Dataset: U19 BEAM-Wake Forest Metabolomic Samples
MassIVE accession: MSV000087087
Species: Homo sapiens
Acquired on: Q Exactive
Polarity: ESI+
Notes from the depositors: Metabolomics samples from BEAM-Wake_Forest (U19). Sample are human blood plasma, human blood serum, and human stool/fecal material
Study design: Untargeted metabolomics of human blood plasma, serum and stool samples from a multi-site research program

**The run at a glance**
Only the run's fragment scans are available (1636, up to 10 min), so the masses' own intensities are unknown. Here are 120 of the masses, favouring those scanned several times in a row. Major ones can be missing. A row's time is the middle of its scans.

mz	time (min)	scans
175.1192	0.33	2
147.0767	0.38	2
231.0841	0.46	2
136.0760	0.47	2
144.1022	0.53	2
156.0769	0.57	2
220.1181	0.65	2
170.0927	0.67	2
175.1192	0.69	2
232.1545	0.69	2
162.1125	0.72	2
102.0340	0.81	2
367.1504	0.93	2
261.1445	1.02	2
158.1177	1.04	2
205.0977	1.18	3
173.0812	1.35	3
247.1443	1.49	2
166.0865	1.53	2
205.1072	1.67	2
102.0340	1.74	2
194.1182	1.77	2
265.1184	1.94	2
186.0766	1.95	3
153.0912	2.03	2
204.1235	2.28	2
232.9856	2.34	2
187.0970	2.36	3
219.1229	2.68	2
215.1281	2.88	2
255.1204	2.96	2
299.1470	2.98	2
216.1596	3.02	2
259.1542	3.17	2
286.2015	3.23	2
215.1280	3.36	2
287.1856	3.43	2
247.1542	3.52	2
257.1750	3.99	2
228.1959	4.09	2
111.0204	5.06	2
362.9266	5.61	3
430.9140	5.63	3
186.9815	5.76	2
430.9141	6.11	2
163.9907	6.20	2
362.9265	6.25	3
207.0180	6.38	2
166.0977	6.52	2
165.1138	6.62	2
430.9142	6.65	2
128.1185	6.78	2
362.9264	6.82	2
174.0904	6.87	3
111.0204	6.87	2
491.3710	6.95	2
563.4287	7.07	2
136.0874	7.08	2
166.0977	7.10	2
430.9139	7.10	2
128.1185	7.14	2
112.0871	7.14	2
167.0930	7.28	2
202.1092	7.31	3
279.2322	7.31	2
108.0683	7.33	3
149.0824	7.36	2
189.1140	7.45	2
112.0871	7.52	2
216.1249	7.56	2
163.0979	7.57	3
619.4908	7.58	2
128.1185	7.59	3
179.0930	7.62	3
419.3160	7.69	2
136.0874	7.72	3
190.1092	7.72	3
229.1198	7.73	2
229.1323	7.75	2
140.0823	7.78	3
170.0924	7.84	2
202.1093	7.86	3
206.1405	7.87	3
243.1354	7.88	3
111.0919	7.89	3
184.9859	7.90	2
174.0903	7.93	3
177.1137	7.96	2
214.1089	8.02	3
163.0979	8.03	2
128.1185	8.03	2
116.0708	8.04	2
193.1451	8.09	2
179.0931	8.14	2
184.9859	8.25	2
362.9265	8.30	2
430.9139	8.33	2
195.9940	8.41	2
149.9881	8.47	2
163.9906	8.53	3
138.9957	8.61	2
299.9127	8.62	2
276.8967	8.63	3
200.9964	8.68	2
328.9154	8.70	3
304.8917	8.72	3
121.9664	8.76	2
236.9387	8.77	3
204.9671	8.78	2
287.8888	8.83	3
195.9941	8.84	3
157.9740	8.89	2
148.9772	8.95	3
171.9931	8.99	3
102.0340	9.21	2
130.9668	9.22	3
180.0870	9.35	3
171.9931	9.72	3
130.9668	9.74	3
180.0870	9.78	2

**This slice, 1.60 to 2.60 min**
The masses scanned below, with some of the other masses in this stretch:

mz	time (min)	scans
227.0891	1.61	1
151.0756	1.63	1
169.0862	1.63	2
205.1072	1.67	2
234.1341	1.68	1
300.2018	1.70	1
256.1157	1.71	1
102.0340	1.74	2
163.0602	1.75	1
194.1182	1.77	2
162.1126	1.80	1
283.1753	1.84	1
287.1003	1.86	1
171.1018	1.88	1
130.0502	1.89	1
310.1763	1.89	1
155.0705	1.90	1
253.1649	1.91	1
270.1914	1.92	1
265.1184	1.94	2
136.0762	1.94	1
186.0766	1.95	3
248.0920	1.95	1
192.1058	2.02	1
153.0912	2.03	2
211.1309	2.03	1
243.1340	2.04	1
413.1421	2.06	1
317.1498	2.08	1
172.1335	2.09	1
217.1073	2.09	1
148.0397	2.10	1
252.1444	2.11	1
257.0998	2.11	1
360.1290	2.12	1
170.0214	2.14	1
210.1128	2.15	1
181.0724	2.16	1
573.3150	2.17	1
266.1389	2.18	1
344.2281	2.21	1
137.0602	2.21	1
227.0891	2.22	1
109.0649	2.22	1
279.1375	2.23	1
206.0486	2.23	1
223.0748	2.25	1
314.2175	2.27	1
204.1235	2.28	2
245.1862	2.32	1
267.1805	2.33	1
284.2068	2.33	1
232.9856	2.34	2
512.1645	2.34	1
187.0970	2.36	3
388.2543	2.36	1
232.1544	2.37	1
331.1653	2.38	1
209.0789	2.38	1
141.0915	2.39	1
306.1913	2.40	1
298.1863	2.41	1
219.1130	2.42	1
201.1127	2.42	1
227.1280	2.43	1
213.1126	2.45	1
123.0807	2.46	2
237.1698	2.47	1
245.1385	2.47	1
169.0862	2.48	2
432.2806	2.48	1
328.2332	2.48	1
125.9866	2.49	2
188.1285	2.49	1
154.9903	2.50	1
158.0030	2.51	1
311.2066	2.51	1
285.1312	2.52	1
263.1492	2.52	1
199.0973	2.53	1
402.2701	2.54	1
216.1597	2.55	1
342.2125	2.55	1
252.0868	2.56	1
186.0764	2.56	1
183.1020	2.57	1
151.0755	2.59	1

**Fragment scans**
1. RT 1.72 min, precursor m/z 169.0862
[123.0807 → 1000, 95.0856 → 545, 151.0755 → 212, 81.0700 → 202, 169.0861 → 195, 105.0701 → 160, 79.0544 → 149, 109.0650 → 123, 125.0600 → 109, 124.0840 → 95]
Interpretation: Level 3: related to the [M+H]+ ion of Terrein, CCCC1CC(=O)C(=O)C1=O, with +CH2 (+14.0157 Da). (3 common, 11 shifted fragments) So [M+H]+ of C9H12O3. Suggests one more CH2 (methylated form or homolog). Treat the relationship as a lead only.
Peaks:
- m/z 169.0861 precursor
- m/z 151.0755 C9H11O2+ (H2O lost)
- m/z 125.0600 C7H9O2+ (C2H4O lost)
- m/z 123.0807 C8H11O+ (CH2O2 lost)
- m/z 109.0650 C7H9O+ (C2H4O2 lost)
- m/z 105.0701 C8H9+ (CH2O2 + H2O lost)
- m/z 95.0856 C7H11+ (C2H2O3 lost)
- m/z 81.0700 C6H9+ (C3H4O3 lost)
- m/z 79.0544 C6H7+ (C3H6O3 lost)

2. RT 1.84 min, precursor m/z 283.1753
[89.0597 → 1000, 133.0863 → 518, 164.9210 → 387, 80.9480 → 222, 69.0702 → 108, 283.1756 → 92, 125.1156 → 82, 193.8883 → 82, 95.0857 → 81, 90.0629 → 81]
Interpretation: [M+H]+ of C12H26O7: Hexaethylene glycol, OCCOCCOCCOCCOCCOCCO. Confidence 0.92.
Structure candidates for C12H26O7 [M+H]+, most likely first:
- Hexaethylene glycol, OCCOCCOCCOCCOCCOCCO: 92%
- other: 8%
Peaks:
- m/z 283.1756 precursor
- m/z 133.0863 C6H13O3+ (piece *CCOCCOCCO)
- m/z 95.0857 C7H11+
- m/z 89.0597 C4H9O2+ (piece *CCOCCO)
- m/z 69.0702 C5H9+

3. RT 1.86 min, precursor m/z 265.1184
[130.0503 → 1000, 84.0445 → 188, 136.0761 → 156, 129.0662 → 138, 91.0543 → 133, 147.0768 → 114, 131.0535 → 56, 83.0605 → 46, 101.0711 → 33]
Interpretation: [M+H]+ of Phenylacetylglutamine (C13H16N2O4); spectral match. NC(=O)CCC(NC(=O)Cc1ccccc1)C(=O)O.
Peaks:
- m/z 147.0768 C5H11N2O3+ (piece *NC(CCC(N)=O)C(=O)O)
- m/z 136.0761 C8H10NO+ (piece *NC(=O)Cc1ccccc1)
- m/z 130.0503 C5H8NO3+ (piece *C(CCC(N)=O)C(=O)O)
- m/z 129.0662 C5H9N2O2+
- m/z 101.0711 C4H9N2O+
- m/z 91.0543 C7H7+ benzyl/tropylium
- m/z 84.0445 C4H6NO+
- m/z 83.0605 C4H7N2+

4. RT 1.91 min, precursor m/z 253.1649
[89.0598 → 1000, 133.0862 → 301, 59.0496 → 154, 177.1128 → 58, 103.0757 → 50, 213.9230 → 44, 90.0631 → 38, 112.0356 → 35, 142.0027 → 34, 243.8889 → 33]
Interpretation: C11H25O6+; most likely C11H24O6 as [M+H]+. No structure assigned. Confidence 0.96. Likely class: Organooxygen compounds.
Structure candidates for C11H24O6 [M+H]+, most likely first:
- CC(CO)OCCOCCOCCOCCO (in silico): 11%
- other: 89%
Peaks:
- m/z 177.1128 C8H17O4+ (C3H8O2 lost)
- m/z 133.0862 C6H13O3+
- m/z 103.0757 C5H11O2+
- m/z 89.0598 C4H9O2+
- m/z 59.0496 C3H7O+

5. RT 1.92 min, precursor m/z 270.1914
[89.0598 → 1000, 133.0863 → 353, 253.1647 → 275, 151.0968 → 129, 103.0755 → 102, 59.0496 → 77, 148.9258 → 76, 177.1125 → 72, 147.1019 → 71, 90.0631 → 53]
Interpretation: Appears at about the same time as scan 4, and the two masses fit one molecule, C11H24O6, as [M+H]+ there and [M+NH4]+ here. So this ion is probably C11H28NO6+.
Structure candidates for C11H24O6 [M+NH4]+, most likely first:
- CC(CO)OCCOCCOCCOCCO (in silico): 10%
- CC(O)COCCOCCOCCOCCO: 10%
- 2,5,8,11,14-Pentaoxahexadecan-16-ol, COCCOCCOCCOCCOCCO: 7%
- other: 73%
Peaks:
- m/z 253.1647 C11H25O6+ (NH3 lost)
- m/z 177.1125 C8H17O4+
- m/z 151.0968 C6H15O4+
- m/z 147.1019 C7H15O3+
- m/z 133.0863 C6H13O3+
- m/z 103.0755 C5H11O2+
- m/z 89.0598 C4H9O2+
- m/z 59.0496 C3H7O+

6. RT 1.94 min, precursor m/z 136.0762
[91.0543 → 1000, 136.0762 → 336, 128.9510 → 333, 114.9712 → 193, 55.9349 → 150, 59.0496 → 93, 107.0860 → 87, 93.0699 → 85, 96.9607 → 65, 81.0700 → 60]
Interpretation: Ion formula C8H10NO+; adduct and structure open. Confidence 1.00.
Peaks:
- m/z 136.0762 precursor
- m/z 93.0699 C7H9+ (HNCO lost)
- m/z 91.0543 C7H7+ (CH3NO lost)
- m/z 81.0700 C6H9+ (C2HNO lost)
- m/z 59.0496 C3H7O+ (C5H3N lost)

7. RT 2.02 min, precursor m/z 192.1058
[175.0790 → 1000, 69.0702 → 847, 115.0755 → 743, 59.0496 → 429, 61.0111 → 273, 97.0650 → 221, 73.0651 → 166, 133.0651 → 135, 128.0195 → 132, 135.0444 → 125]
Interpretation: Ion formula C8H18NO2S+; adduct and structure open. Confidence 1.00.
Peaks:
- m/z 175.0790 C8H15O2S+ (NH3 lost)
- m/z 115.0755 C6H11O2+ (C2H7NS lost)
- m/z 97.0650 C6H9O+
- m/z 73.0651 C4H9O+
- m/z 69.0702 C5H9+
- m/z 61.0111 C2H5S+
- m/z 59.0496 C3H7O+

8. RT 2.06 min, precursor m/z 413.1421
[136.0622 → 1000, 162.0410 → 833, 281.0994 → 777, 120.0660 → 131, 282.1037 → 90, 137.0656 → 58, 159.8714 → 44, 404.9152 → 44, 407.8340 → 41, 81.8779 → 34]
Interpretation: N6-Threonylcarbamoyladenosine, C15H20N6O8, [M+H]+, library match (level 2). SMILES CC(O)C(NC(=O)Nc1ncnc2c1ncn2C1OC(CO)C(O)C1O)C(=O)O.
Peaks:
- m/z 281.0994 C10H13N6O4+ (piece *n1cnc2c(NC(=O)NC(C(=O)O)C(C)O)ncnc21)
- m/z 162.0410 C6H4N5O+
- m/z 136.0622 C5H6N5+ protonated adenine
- m/z 120.0660 C4H10NO3+ (piece *NC(C(=O)O)C(C)O)

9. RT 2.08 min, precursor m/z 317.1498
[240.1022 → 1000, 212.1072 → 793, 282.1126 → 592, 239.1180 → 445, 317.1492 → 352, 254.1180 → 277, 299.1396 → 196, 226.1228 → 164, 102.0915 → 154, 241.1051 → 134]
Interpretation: Tentative composition C17H21N2O4+. Confidence 0.66.
Peaks:
- m/z 317.1492 precursor
- m/z 299.1396 C17H19N2O3+ (H2O lost)
- m/z 282.1126 C17H16NO3+ (H2O + NH3 lost)
- m/z 254.1180 C16H16NO2+ (CH5NO2 lost)
- m/z 240.1022 C15H14NO2+ (C2H7NO2 lost)
- m/z 239.1180 C15H15N2O+ (C2H6O3 lost)
- m/z 226.1228 C15H16NO+ (C2H5NO3 lost)
- m/z 212.1072 C14H14NO+
- m/z 102.0915 C5H12NO+

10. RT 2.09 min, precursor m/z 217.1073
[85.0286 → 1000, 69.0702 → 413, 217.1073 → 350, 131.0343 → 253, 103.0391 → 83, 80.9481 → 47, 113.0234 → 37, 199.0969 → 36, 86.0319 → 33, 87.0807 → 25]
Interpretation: Tentative composition C10H17O5+. Confidence 0.82.
Peaks:
- m/z 217.1073 precursor
- m/z 131.0343 C5H7O4+ (C5H10O lost)
- m/z 103.0391 C4H7O3+
- m/z 85.0286 C4H5O2+
- m/z 69.0702 C5H9+

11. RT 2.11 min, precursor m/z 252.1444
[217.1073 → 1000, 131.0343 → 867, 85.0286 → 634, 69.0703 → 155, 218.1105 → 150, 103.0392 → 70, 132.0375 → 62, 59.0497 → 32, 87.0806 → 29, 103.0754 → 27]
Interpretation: C10H22NO6+; most likely C10H18O6 as [M+NH4]+. No structure assigned. Confidence 0.99.
Peaks:
- m/z 217.1073 C10H17O5+ (H2O + NH3 lost)
- m/z 131.0343 C5H7O4+
- m/z 103.0392 C4H7O3+
- m/z 85.0286 C4H5O2+
- m/z 69.0703 C5H9+

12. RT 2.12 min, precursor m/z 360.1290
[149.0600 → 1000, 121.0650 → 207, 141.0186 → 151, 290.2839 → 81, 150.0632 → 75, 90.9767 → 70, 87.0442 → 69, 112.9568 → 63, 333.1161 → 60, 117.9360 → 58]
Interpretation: Small ions: 141.0186 C6H5O4+, 121.0650 C8H9O+, 87.0442 C4H7O2+. Ranked ion formulas (unconfirmed): C15H22NO9+, score 0.37. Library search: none.

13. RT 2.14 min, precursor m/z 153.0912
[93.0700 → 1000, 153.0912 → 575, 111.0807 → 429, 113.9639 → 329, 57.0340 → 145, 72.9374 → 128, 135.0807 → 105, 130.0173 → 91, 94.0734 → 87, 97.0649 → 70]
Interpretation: Ion formula C9H13O2+; adduct and structure open. Confidence 0.99.
Peaks:
- m/z 153.0912 precursor
- m/z 135.0807 C9H11O+ (H2O lost)
- m/z 111.0807 C7H11O+ (C2H2O lost)
- m/z 97.0649 C6H9O+ (C3H4O lost)
- m/z 93.0700 C7H9+ (C2H4O2 lost)
- m/z 57.0340 C3H5O+ (C6H8O lost)

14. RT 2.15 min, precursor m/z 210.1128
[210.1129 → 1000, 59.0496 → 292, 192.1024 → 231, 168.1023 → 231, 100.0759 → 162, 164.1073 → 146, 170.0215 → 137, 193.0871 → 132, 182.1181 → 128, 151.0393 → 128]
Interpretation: Ion formula C11H16NO3+; adduct and structure open. Confidence 0.99.
Peaks:
- m/z 210.1129 precursor
- m/z 193.0871 C11H13O3+ (NH3 lost)
- m/z 192.1024 C11H14NO2+ (H2O lost)
- m/z 182.1181 C10H16NO2+ (CO lost)
- m/z 168.1023 C9H14NO2+ (C2H2O lost)
- m/z 164.1073 C10H14NO+ (CH2O2 lost)
- m/z 151.0393 C8H7O3+ (C3H9N lost)
- m/z 100.0759 C5H10NO+
- m/z 59.0496 C3H7O+

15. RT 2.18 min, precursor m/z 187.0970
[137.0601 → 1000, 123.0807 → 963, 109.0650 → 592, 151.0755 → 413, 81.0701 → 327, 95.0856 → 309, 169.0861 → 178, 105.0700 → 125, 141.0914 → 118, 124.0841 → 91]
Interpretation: Ion formula C9H15O4+; adduct and structure open. Confidence 1.00.
Peaks:
- m/z 169.0861 C9H13O3+ (H2O lost)
- m/z 151.0755 C9H11O2+ (2 H2O lost)
- m/z 141.0914 C8H13O2+ (CH2O2 lost)
- m/z 137.0601 C8H9O2+
- m/z 123.0807 C8H11O+ (CH2O2 + H2O lost)
- m/z 109.0650 C7H9O+ (C2H6O3 lost)
- m/z 105.0700 C8H9+
- m/z 95.0856 C7H11+ (C2H4O4 lost)
- m/z 81.0701 C6H9+

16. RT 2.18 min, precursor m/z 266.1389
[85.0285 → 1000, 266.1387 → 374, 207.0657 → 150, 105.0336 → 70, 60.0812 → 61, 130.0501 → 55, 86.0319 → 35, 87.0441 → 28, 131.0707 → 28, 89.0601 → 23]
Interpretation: [M]+ of Benzoyl-carnitine (C14H20NO4); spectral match. C[N+](C)(C)CC(CC(=O)O)OC(=O)c1ccccc1.
Peaks:
- m/z 266.1387 precursor
- m/z 207.0657 C11H11O4+ (piece *CC(CC(=O)O)OC(=O)c1ccccc1)
- m/z 105.0336 C7H5O+ benzoyl
- m/z 85.0285 C4H5O2+ acylcarnitine marker
- m/z 60.0812 C3H10N+ protonated trimethylamine

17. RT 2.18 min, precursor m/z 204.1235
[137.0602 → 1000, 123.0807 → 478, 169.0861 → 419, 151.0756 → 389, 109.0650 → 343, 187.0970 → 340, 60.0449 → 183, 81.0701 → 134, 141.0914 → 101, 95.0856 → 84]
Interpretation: Ion formula C9H18NO4+; adduct and structure open. Confidence 1.00.
Peaks:
- m/z 187.0970 C9H15O4+ (NH3 lost)
- m/z 169.0861 C9H13O3+ (H2O + NH3 lost)
- m/z 151.0756 C9H11O2+ (2 H2O + NH3 lost)
- m/z 141.0914 C8H13O2+ (CH5NO2 lost)
- m/z 137.0602 C8H9O2+
- m/z 123.0807 C8H11O+
- m/z 109.0650 C7H9O+
- m/z 95.0856 C7H11+
- m/z 81.0701 C6H9+

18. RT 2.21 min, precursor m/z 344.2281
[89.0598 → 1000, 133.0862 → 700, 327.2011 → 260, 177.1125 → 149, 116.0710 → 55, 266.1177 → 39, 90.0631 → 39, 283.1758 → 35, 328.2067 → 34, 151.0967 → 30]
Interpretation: [M+NH4]+ of C14H30O8: heptaethylene glycol, OCCOCCOCCOCCOCCOCCOCCO, or an isomer much like it. Confidence 0.97. Likely class: Organooxygen compounds.
Structure candidates for C14H30O8 [M+NH4]+, most likely first:
- heptaethylene glycol, OCCOCCOCCOCCOCCOCCOCCO: 48%
- other: 52%
Peaks:
- m/z 327.2011 C14H31O8+ (NH3 lost)
- m/z 177.1125 C8H17O4+
- m/z 133.0862 C6H13O3+
- m/z 89.0598 C4H9O2+

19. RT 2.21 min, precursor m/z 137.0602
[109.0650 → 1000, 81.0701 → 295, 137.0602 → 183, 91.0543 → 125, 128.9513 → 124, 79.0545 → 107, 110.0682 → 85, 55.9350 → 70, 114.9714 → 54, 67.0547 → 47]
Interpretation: Ion formula C8H9O2+; adduct and structure open. Confidence 1.00.
Peaks:
- m/z 137.0602 precursor
- m/z 109.0650 C7H9O+ (CO lost)
- m/z 91.0543 C7H7+ (CH2O2 lost)
- m/z 81.0701 C6H9+ (C2O2 lost)
- m/z 79.0545 C6H7+ (C2H2O2 lost)
- m/z 67.0547 C5H7+ (C3H2O2 lost)

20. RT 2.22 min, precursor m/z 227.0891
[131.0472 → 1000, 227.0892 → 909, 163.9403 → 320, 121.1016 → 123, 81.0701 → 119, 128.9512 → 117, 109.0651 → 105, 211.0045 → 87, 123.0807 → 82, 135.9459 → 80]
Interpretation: C9H16NaO5+; most likely C9H16O5 as [M+Na]+. No structure assigned. Another ion of the same compound would help confirm this. Confidence 0.92.
Peaks:
- m/z 227.0892 precursor
- m/z 123.0807 C8H11O+
- m/z 109.0651 C7H9O+
- m/z 81.0701 C6H9+

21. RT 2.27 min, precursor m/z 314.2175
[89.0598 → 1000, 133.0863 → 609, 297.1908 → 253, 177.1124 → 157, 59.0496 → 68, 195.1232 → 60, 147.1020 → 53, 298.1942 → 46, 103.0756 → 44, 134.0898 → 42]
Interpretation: C13H32NO7+; most likely C13H28O7 as [M+NH4]+. No structure assigned. Confidence 0.99. Likely class: Organooxygen compounds.
Peaks:
- m/z 297.1908 C13H29O7+ (NH3 lost)
- m/z 195.1232 C8H19O5+
- m/z 147.1020 C7H15O3+
- m/z 133.0863 C6H13O3+
- m/z 103.0756 C5H11O2+
- m/z 89.0598 C4H9O2+
- m/z 59.0496 C3H7O+

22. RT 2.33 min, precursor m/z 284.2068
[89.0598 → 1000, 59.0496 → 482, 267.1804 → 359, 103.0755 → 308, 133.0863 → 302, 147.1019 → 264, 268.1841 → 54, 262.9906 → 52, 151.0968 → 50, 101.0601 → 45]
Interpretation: C12H30NO6+; most likely C12H26O6 as [M+NH4]+. No structure assigned. Confidence 0.99.
Structure candidates for C12H26O6 [M+NH4]+, most likely first:
- CC(CO)OCC(C)OCCOCCOCCO (in silico): 5%
- CC(O)COC(C)COCCOCCOCCO (in silico): 5%
- COCCOCCOCCOCCOC(C)CO: 3%
- other: 87%
Peaks:
- m/z 267.1804 C12H27O6+ (NH3 lost)
- m/z 151.0968 C6H15O4+
- m/z 147.1019 C7H15O3+
- m/z 133.0863 C6H13O3+
- m/z 103.0755 C5H11O2+
- m/z 101.0601 C5H9O2+
- m/z 89.0598 C4H9O2+
- m/z 59.0496 C3H7O+

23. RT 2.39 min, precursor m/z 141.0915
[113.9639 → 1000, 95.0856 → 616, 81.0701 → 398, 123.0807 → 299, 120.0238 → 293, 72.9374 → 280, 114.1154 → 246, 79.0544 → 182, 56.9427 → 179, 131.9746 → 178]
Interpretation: Neutral losses: H2O to 123.0807, CH2O2 to 95.0856, C2H4O2 to 81.0701. Small ions: 123.0807 C8H11O+, 95.0856 C7H11+, 81.0701 C6H9+, 79.0544 C6H7+. No confident formula. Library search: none.

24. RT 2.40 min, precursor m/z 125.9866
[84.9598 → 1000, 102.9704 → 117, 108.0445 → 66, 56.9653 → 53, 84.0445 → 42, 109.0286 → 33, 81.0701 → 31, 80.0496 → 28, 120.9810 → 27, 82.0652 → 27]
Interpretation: Reads as calcium adduct ion (CaC3H4NO2+). Confidence 0.65.

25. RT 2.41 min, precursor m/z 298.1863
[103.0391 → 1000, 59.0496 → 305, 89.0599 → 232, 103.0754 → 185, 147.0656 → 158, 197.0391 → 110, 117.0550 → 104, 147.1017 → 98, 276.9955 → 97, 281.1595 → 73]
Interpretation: C12H28NO7+; most likely C12H24O7 as [M+NH4]+. No structure assigned. Confidence 0.96. Likely class: Carboxylic acids and derivatives.
Structure candidates for C12H24O7 [M+NH4]+, most likely first:
- COCCOCCOCCOCCOCC(=O)OC: 25%
- COCCOCCOCCOCC(=O)OCCOC (in silico): 7%
- other: 68%
Peaks:
- m/z 281.1595 C12H25O7+ (NH3 lost)
- m/z 147.1017 C7H15O3+
- m/z 147.0656 C6H11O4+
- m/z 117.0550 C5H9O3+
- m/z 103.0754 C5H11O2+
- m/z 103.0391 C4H7O3+
- m/z 89.0599 C4H9O2+
- m/z 59.0496 C3H7O+

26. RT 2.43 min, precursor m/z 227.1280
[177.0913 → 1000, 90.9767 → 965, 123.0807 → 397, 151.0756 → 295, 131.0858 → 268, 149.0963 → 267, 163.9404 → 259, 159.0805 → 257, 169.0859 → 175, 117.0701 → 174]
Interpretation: C12H19O4+; most likely C12H18O4 as [M+H]+. No structure assigned. Confidence 0.96.
Structure candidates for C12H18O4 [M+H]+, most likely first:
- methyl 6-(3-hydroxy-5-oxocyclopenten-1-yl)hexanoate, COC(=O)CCCCCC1=CC(O)CC1=O: 11%
- other: 89%
Peaks:
- m/z 177.0913 C11H13O2+
- m/z 169.0859 C9H13O3+ (C3H6O lost)
- m/z 159.0805 C11H11O+
- m/z 151.0756 C9H11O2+ (C3H8O2 lost)
- m/z 149.0963 C10H13O+ (C2H6O3 lost)
- m/z 131.0858 C10H11+
- m/z 123.0807 C8H11O+
- m/z 117.0701 C9H9+

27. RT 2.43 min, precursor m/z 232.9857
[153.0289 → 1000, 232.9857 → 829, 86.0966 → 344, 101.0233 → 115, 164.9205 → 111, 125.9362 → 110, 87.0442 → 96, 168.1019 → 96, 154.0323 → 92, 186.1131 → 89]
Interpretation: Neutral losses: SO3 to 153.0289. Small ions: 101.0233 C4H5O3+. No confident formula. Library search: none.

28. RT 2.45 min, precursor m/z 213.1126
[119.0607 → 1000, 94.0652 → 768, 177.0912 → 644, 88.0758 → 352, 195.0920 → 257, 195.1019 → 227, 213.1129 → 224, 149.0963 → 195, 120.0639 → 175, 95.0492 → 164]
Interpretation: Neutral losses: H2O to 195.1019, 2 H2O to 177.0912, CH2O2 + H2O to 149.0963. Small ions: 149.0963 C10H13O+, 119.0607 C7H7N2+, 95.0492 C6H7O+, 94.0652 C6H8N+, 88.0758 C4H10NO+. No confident formula. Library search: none.

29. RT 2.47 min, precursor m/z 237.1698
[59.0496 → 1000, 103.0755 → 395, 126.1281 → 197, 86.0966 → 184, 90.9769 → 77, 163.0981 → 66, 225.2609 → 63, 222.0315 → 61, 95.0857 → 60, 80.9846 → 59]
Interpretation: Small ions: 163.0981 C8H11N4+, 126.1281 C8H16N+, 103.0755 C5H11O2+, 86.0966 C5H12N+, 59.0496 C3H7O+. No confident formula. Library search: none.

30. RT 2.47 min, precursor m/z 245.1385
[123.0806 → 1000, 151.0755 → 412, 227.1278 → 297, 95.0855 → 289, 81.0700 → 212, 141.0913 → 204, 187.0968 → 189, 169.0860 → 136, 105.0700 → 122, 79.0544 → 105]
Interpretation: C12H21O5+; most likely C12H20O5 as [M+H]+. No structure assigned. Confidence 0.73.
Peaks:
- m/z 227.1278 C12H19O4+ (H2O lost)
- m/z 187.0968 C9H15O4+ (C3H6O lost)
- m/z 169.0860 C9H13O3+ (C3H8O2 lost)
- m/z 151.0755 C9H11O2+
- m/z 141.0913 C8H13O2+
- m/z 123.0806 C8H11O+
- m/z 105.0700 C8H9+
- m/z 95.0855 C7H11+
- m/z 81.0700 C6H9+
- m/z 79.0544 C6H7+

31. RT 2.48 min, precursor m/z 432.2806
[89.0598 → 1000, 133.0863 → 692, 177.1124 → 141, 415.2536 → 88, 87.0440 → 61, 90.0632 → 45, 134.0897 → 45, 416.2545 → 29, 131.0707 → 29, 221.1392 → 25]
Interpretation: [M+NH4]+ of C18H38O10, probably Nonaethylene glycol, OCCOCCOCCOCCOCCOCCOCCOCCOCCO. Confidence 0.87.
Structure candidates for C18H38O10 [M+NH4]+, most likely first:
- Nonaethylene glycol, OCCOCCOCCOCCOCCOCCOCCOCCOCCO: 87%
- other: 13%
Peaks:
- m/z 415.2536 C18H39O10+ (NH3 lost)
- m/z 177.1124 C8H17O4+ (piece *CCOCCOCCOCCO)
- m/z 133.0863 C6H13O3+ (piece *CCOCCOCCO)
- m/z 89.0598 C4H9O2+ (piece *CCOCCO)
- m/z 87.0440 C4H7O2+

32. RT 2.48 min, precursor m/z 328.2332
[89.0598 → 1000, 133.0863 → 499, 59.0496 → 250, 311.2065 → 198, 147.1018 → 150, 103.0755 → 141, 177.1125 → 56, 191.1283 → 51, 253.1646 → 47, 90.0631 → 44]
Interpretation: C14H34NO7+; most likely C14H30O7 as [M+NH4]+. No structure assigned. Confidence 0.98.
Structure candidates for C14H30O7 [M+NH4]+, most likely first:
- OCCCOCCOCCOCCOCCOCCCO: 10%
- OCCCOCCCOCCOCCOCCOCCO (in silico): 5%
- CC(O)COC(C)COCCOCCOCCOCCO (in silico): 4%
- other: 81%
Peaks:
- m/z 311.2065 C14H31O7+ (NH3 lost)
- m/z 253.1646 C11H25O6+ (C3H9NO lost)
- m/z 177.1125 C8H17O4+
- m/z 147.1018 C7H15O3+
- m/z 133.0863 C6H13O3+
- m/z 103.0755 C5H11O2+
- m/z 89.0598 C4H9O2+
- m/z 59.0496 C3H7O+

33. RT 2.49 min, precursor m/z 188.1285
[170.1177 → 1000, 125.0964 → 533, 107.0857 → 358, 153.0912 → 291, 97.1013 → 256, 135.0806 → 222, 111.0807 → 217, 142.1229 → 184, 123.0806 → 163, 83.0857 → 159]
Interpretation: Tentatively 9-amino-9-oxononanoic acid, NC(=O)CCCCCCCC(=O)O (C9H17NO3, [M+H]+). Confidence 0.51.
Structure candidates for C9H17NO3 [M+H]+, most likely first:
- 9-amino-9-oxononanoic acid, NC(=O)CCCCCCCC(=O)O: 51%
- 8-amino-7-oxononanoic acid, CC(N)C(=O)CCCCCC(=O)O: 7%
- 8-amino-2-methyl-8-oxooctanoic acid, CC(CCCCCC(N)=O)C(=O)O: 5%
- other: 37%
Peaks:
- m/z 170.1177 C9H16NO2+ (H2O lost)
- m/z 153.0912 C9H13O2+ (H2O + NH3 lost)
- m/z 142.1229 C8H16NO+ (CH2O2 lost)
- m/z 135.0806 C9H11O+ (2 H2O + NH3 lost)
- m/z 125.0964 C8H13O+ (CH5NO2 lost)
- m/z 123.0806 C8H11O+
- m/z 111.0807 C7H11O+ (C2H7NO2 lost)
- m/z 107.0857 C8H11+
- m/z 97.1013 C7H13+ (C2H5NO3 lost)
- m/z 83.0857 C6H11+

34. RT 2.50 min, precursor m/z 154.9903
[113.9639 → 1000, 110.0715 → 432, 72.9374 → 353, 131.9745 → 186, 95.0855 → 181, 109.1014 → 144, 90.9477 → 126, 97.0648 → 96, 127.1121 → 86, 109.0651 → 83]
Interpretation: Likely inorganic or metal-containing ion. Confidence 0.80.

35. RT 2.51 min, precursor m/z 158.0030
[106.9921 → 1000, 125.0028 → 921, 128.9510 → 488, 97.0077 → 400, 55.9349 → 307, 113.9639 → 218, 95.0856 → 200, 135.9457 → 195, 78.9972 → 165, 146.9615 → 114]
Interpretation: Likely inorganic or metal-containing ion. A better scan would help confirm this. Confidence 0.78.

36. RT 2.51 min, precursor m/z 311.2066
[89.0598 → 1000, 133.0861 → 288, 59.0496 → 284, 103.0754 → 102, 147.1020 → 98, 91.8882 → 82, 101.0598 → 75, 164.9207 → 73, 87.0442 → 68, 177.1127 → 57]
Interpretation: Elutes with scan 32, and together they fit one molecule, C14H30O7, as [M+NH4]+ there and [M+H]+ here. The ion is then C14H31O7+.
Structure candidates for C14H30O7 [M+H]+, most likely first:
- CC(O)COC(C)COCCOCCOCCOCCO (in silico): 8%
- CC(CO)OCC(C)OCCOCCOCCOCCO (in silico): 7%
- CC(O)COCCOCCOCCOCCOCC(C)O (in silico): 3%
- other: 82%
Peaks:
- m/z 177.1127 C8H17O4+
- m/z 147.1020 C7H15O3+
- m/z 133.0861 C6H13O3+
- m/z 103.0754 C5H11O2+
- m/z 101.0598 C5H9O2+
- m/z 89.0598 C4H9O2+
- m/z 87.0442 C4H7O2+
- m/z 59.0496 C3H7O+

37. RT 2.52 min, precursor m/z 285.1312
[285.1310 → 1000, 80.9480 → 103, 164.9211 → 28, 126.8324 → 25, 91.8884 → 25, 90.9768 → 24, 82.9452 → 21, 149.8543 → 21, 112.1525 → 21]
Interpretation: Tentative composition C12H22NaO6+. Another ion of the same compound would help confirm this.

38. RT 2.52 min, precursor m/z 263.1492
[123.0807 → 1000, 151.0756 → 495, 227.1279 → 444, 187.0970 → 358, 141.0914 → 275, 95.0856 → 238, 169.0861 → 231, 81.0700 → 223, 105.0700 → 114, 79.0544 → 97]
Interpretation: C12H23O6+; most likely C12H22O6 as [M+H]+. No structure assigned. Confidence 0.98.
Peaks:
- m/z 227.1279 C12H19O4+ (2 H2O lost)
- m/z 187.0970 C9H15O4+ (C3H8O2 lost)
- m/z 169.0861 C9H13O3+
- m/z 151.0756 C9H11O2+
- m/z 141.0914 C8H13O2+
- m/z 123.0807 C8H11O+
- m/z 105.0700 C8H9+
- m/z 95.0856 C7H11+
- m/z 81.0700 C6H9+
- m/z 79.0544 C6H7+

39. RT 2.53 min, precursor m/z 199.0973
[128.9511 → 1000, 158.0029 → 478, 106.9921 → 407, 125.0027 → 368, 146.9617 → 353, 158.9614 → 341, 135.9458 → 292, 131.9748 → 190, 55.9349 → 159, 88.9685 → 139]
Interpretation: Ion formula C10H15O4+; adduct and structure open. A better scan would help confirm this. Much of the strong signal is not assigned to this ion.

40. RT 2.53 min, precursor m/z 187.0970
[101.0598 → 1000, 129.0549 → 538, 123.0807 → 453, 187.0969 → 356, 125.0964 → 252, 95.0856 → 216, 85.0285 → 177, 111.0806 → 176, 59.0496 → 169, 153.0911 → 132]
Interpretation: Tentative composition C9H15O4+. Confidence 0.81.
Peaks:
- m/z 187.0969 precursor
- m/z 129.0549 C6H9O3+ (C3H6O lost)
- m/z 125.0964 C8H13O+ (CH2O3 lost)
- m/z 123.0807 C8H11O+ (CH2O2 + H2O lost)
- m/z 111.0806 C7H11O+ (C2H4O3 lost)
- m/z 101.0598 C5H9O2+ (C4H6O2 lost)
- m/z 95.0856 C7H11+ (C2H4O4 lost)
- m/z 85.0285 C4H5O2+
- m/z 59.0496 C3H7O+

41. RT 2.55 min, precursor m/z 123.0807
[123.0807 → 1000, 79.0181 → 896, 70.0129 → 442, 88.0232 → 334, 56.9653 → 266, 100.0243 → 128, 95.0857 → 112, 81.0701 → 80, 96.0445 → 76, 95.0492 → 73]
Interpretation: C8H11O+; most likely C8H10O as [M+H]+. No structure assigned.

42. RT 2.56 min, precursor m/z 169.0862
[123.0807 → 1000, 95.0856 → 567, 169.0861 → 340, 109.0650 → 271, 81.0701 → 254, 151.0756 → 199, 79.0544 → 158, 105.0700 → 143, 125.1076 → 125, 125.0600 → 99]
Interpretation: Ion formula C9H13O3+; adduct and structure open. Confidence 1.00.
Peaks:
- m/z 169.0861 precursor
- m/z 151.0756 C9H11O2+ (H2O lost)
- m/z 125.0600 C7H9O2+ (C2H4O lost)
- m/z 123.0807 C8H11O+ (CH2O2 lost)
- m/z 109.0650 C7H9O+ (C2H4O2 lost)
- m/z 105.0700 C8H9+ (CH2O2 + H2O lost)
- m/z 95.0856 C7H11+ (C2H2O3 lost)
- m/z 81.0701 C6H9+ (C3H4O3 lost)
- m/z 79.0544 C6H7+ (C3H6O3 lost)

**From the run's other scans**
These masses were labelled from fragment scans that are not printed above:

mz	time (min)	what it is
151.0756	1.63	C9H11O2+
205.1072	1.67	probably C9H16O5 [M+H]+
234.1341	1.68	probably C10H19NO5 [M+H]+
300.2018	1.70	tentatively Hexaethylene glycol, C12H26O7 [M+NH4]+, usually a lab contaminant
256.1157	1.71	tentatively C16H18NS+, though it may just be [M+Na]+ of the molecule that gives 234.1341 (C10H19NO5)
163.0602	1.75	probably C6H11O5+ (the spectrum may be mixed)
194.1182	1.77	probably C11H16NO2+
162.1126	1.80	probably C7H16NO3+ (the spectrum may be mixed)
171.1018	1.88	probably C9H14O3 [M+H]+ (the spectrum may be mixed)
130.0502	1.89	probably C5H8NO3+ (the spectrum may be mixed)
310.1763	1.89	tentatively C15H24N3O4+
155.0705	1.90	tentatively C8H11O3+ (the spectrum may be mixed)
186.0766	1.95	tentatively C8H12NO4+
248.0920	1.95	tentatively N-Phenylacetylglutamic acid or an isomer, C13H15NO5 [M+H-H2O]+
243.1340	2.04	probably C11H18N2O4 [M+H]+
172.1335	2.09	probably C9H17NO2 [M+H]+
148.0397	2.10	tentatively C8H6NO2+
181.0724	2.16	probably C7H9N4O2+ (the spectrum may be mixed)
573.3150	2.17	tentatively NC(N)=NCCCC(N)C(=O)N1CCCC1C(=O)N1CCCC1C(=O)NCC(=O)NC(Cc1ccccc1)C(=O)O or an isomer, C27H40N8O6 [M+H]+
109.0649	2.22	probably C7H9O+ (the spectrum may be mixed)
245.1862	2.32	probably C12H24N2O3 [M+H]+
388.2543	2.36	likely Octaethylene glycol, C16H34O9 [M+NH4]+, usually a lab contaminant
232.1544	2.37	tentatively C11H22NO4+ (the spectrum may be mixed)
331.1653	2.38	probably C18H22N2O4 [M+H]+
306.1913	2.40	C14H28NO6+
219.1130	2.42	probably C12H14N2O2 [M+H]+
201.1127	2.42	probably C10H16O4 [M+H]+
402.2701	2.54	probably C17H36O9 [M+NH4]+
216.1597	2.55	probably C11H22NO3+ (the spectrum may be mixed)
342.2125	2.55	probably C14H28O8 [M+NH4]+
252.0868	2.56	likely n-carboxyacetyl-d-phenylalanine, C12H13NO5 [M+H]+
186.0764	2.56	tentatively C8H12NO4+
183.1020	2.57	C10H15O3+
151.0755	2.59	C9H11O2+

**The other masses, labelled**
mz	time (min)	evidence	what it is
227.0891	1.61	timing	probably [M+Na]+ of the molecule that gives 205.1072 (C9H16O5)
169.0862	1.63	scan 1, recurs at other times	probably C9H12O3 [M+H]+ (perhaps background, or a peak's tail)
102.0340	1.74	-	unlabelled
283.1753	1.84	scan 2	Hexaethylene glycol, C12H26O7 [M+H]+, usually a lab contaminant
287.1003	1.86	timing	probably [M+Na]+ of the molecule that gives 265.1184 (putatively Phenylacetylglutamine)
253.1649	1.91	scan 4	probably C11H24O6 [M+H]+
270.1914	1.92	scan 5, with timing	probably [M+NH4]+ of the molecule that gives 253.1649 (C11H24O6)
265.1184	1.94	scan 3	putatively Phenylacetylglutamine, C13H16N2O4 [M+H]+
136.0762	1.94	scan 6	C8H10NO+
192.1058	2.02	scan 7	C8H18NO2S+
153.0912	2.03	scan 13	C9H13O2+
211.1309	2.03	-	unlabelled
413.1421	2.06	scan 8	putatively N6-Threonylcarbamoyladenosine, C15H20N6O8 [M+H]+
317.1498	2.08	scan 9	tentatively C17H21N2O4+
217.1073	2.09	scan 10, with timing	probably [M+H-H2O]+ of the molecule that gives 252.1444 (C10H18O6)
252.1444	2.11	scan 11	probably C10H18O6 [M+NH4]+
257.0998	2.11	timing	probably [M+Na]+ of the molecule that gives 252.1444 (C10H18O6)
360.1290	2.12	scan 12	unlabelled
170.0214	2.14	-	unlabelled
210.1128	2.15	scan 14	C11H16NO3+
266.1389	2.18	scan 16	putatively Benzoyl-carnitine, C14H20NO4 [M]+
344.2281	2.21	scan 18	heptaethylene glycol or an isomer, C14H30O8 [M+NH4]+, usually a lab contaminant
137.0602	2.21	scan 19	C8H9O2+
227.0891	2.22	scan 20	probably C9H16O5 [M+Na]+
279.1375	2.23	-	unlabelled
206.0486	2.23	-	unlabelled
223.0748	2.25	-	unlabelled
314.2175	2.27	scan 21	probably C13H28O7 [M+NH4]+
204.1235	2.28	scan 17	C9H18NO4+
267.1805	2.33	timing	probably [M+H]+ of the molecule that gives 284.2068 (C12H26O6)
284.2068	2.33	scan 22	probably C12H26O6 [M+NH4]+
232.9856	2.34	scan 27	unlabelled
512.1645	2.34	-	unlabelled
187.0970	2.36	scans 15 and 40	C9H15O4+
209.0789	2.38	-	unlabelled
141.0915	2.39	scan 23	unlabelled
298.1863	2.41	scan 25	probably C12H24O7 [M+NH4]+
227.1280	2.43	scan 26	probably C12H18O4 [M+H]+
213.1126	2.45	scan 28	unlabelled
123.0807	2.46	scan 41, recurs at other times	probably C8H10O [M+H]+ (perhaps background, or a peak's tail)
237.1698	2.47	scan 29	unlabelled
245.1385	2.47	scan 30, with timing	probably [M+H-H2O]+ of the molecule that gives 263.1492 (C12H22O6)
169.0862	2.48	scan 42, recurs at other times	C9H13O3+ (perhaps background, or a peak's tail)
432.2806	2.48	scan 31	likely Nonaethylene glycol, C18H38O10 [M+NH4]+, usually a lab contaminant
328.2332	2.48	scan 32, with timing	probably [M+NH4]+ of the molecule that gives 311.2066 (C14H30O7)
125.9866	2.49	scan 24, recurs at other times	probably a calcium adduct ion (perhaps background, or a peak's tail)
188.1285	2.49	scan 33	tentatively 9-amino-9-oxononanoic acid, C9H17NO3 [M+H]+
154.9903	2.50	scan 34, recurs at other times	probably an inorganic or metal-containing ion (perhaps background, or a peak's tail)
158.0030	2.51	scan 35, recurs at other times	probably an inorganic or metal-containing ion (perhaps background, or a peak's tail)
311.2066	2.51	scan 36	probably C14H30O7 [M+H]+
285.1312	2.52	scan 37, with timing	probably [M+Na]+ of the molecule that gives 263.1492 (C12H22O6)
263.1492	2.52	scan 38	probably C12H22O6 [M+H]+
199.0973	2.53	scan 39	probably C10H15O4+ (the spectrum may be mixed)

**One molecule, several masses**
- At 1.67 min, 2 masses probably come from one molecule, C9H16O5: 205.1072 [M+H]+ and 227.0891 [M+Na]+.
- At 1.91 min, 2 masses probably come from one molecule, C11H24O6: 253.1649 [M+H]+ and 270.1914 [M+NH4]+.
- At 1.94 min, 2 masses probably come from one molecule, putatively Phenylacetylglutamine (C13H16N2O4): 265.1184 [M+H]+ and 287.1003 [M+Na]+.
- At 2.11 min, 3 masses probably come from one molecule, C10H18O6: 252.1444 [M+NH4]+, 257.0998 [M+Na]+ and 217.1073 [M+H-H2O]+.
- At 2.33 min, 2 masses probably come from one molecule, C12H26O6: 284.2068 [M+NH4]+ and 267.1805 [M+H]+.
- At 2.51 min, 2 masses probably come from one molecule, C14H30O7: 311.2066 [M+H]+ and 328.2332 [M+NH4]+.
- At 2.52 min, 3 masses probably come from one molecule, C12H22O6: 263.1492 [M+H]+, 285.1312 [M+Na]+ and 245.1385 [M+H-H2O]+.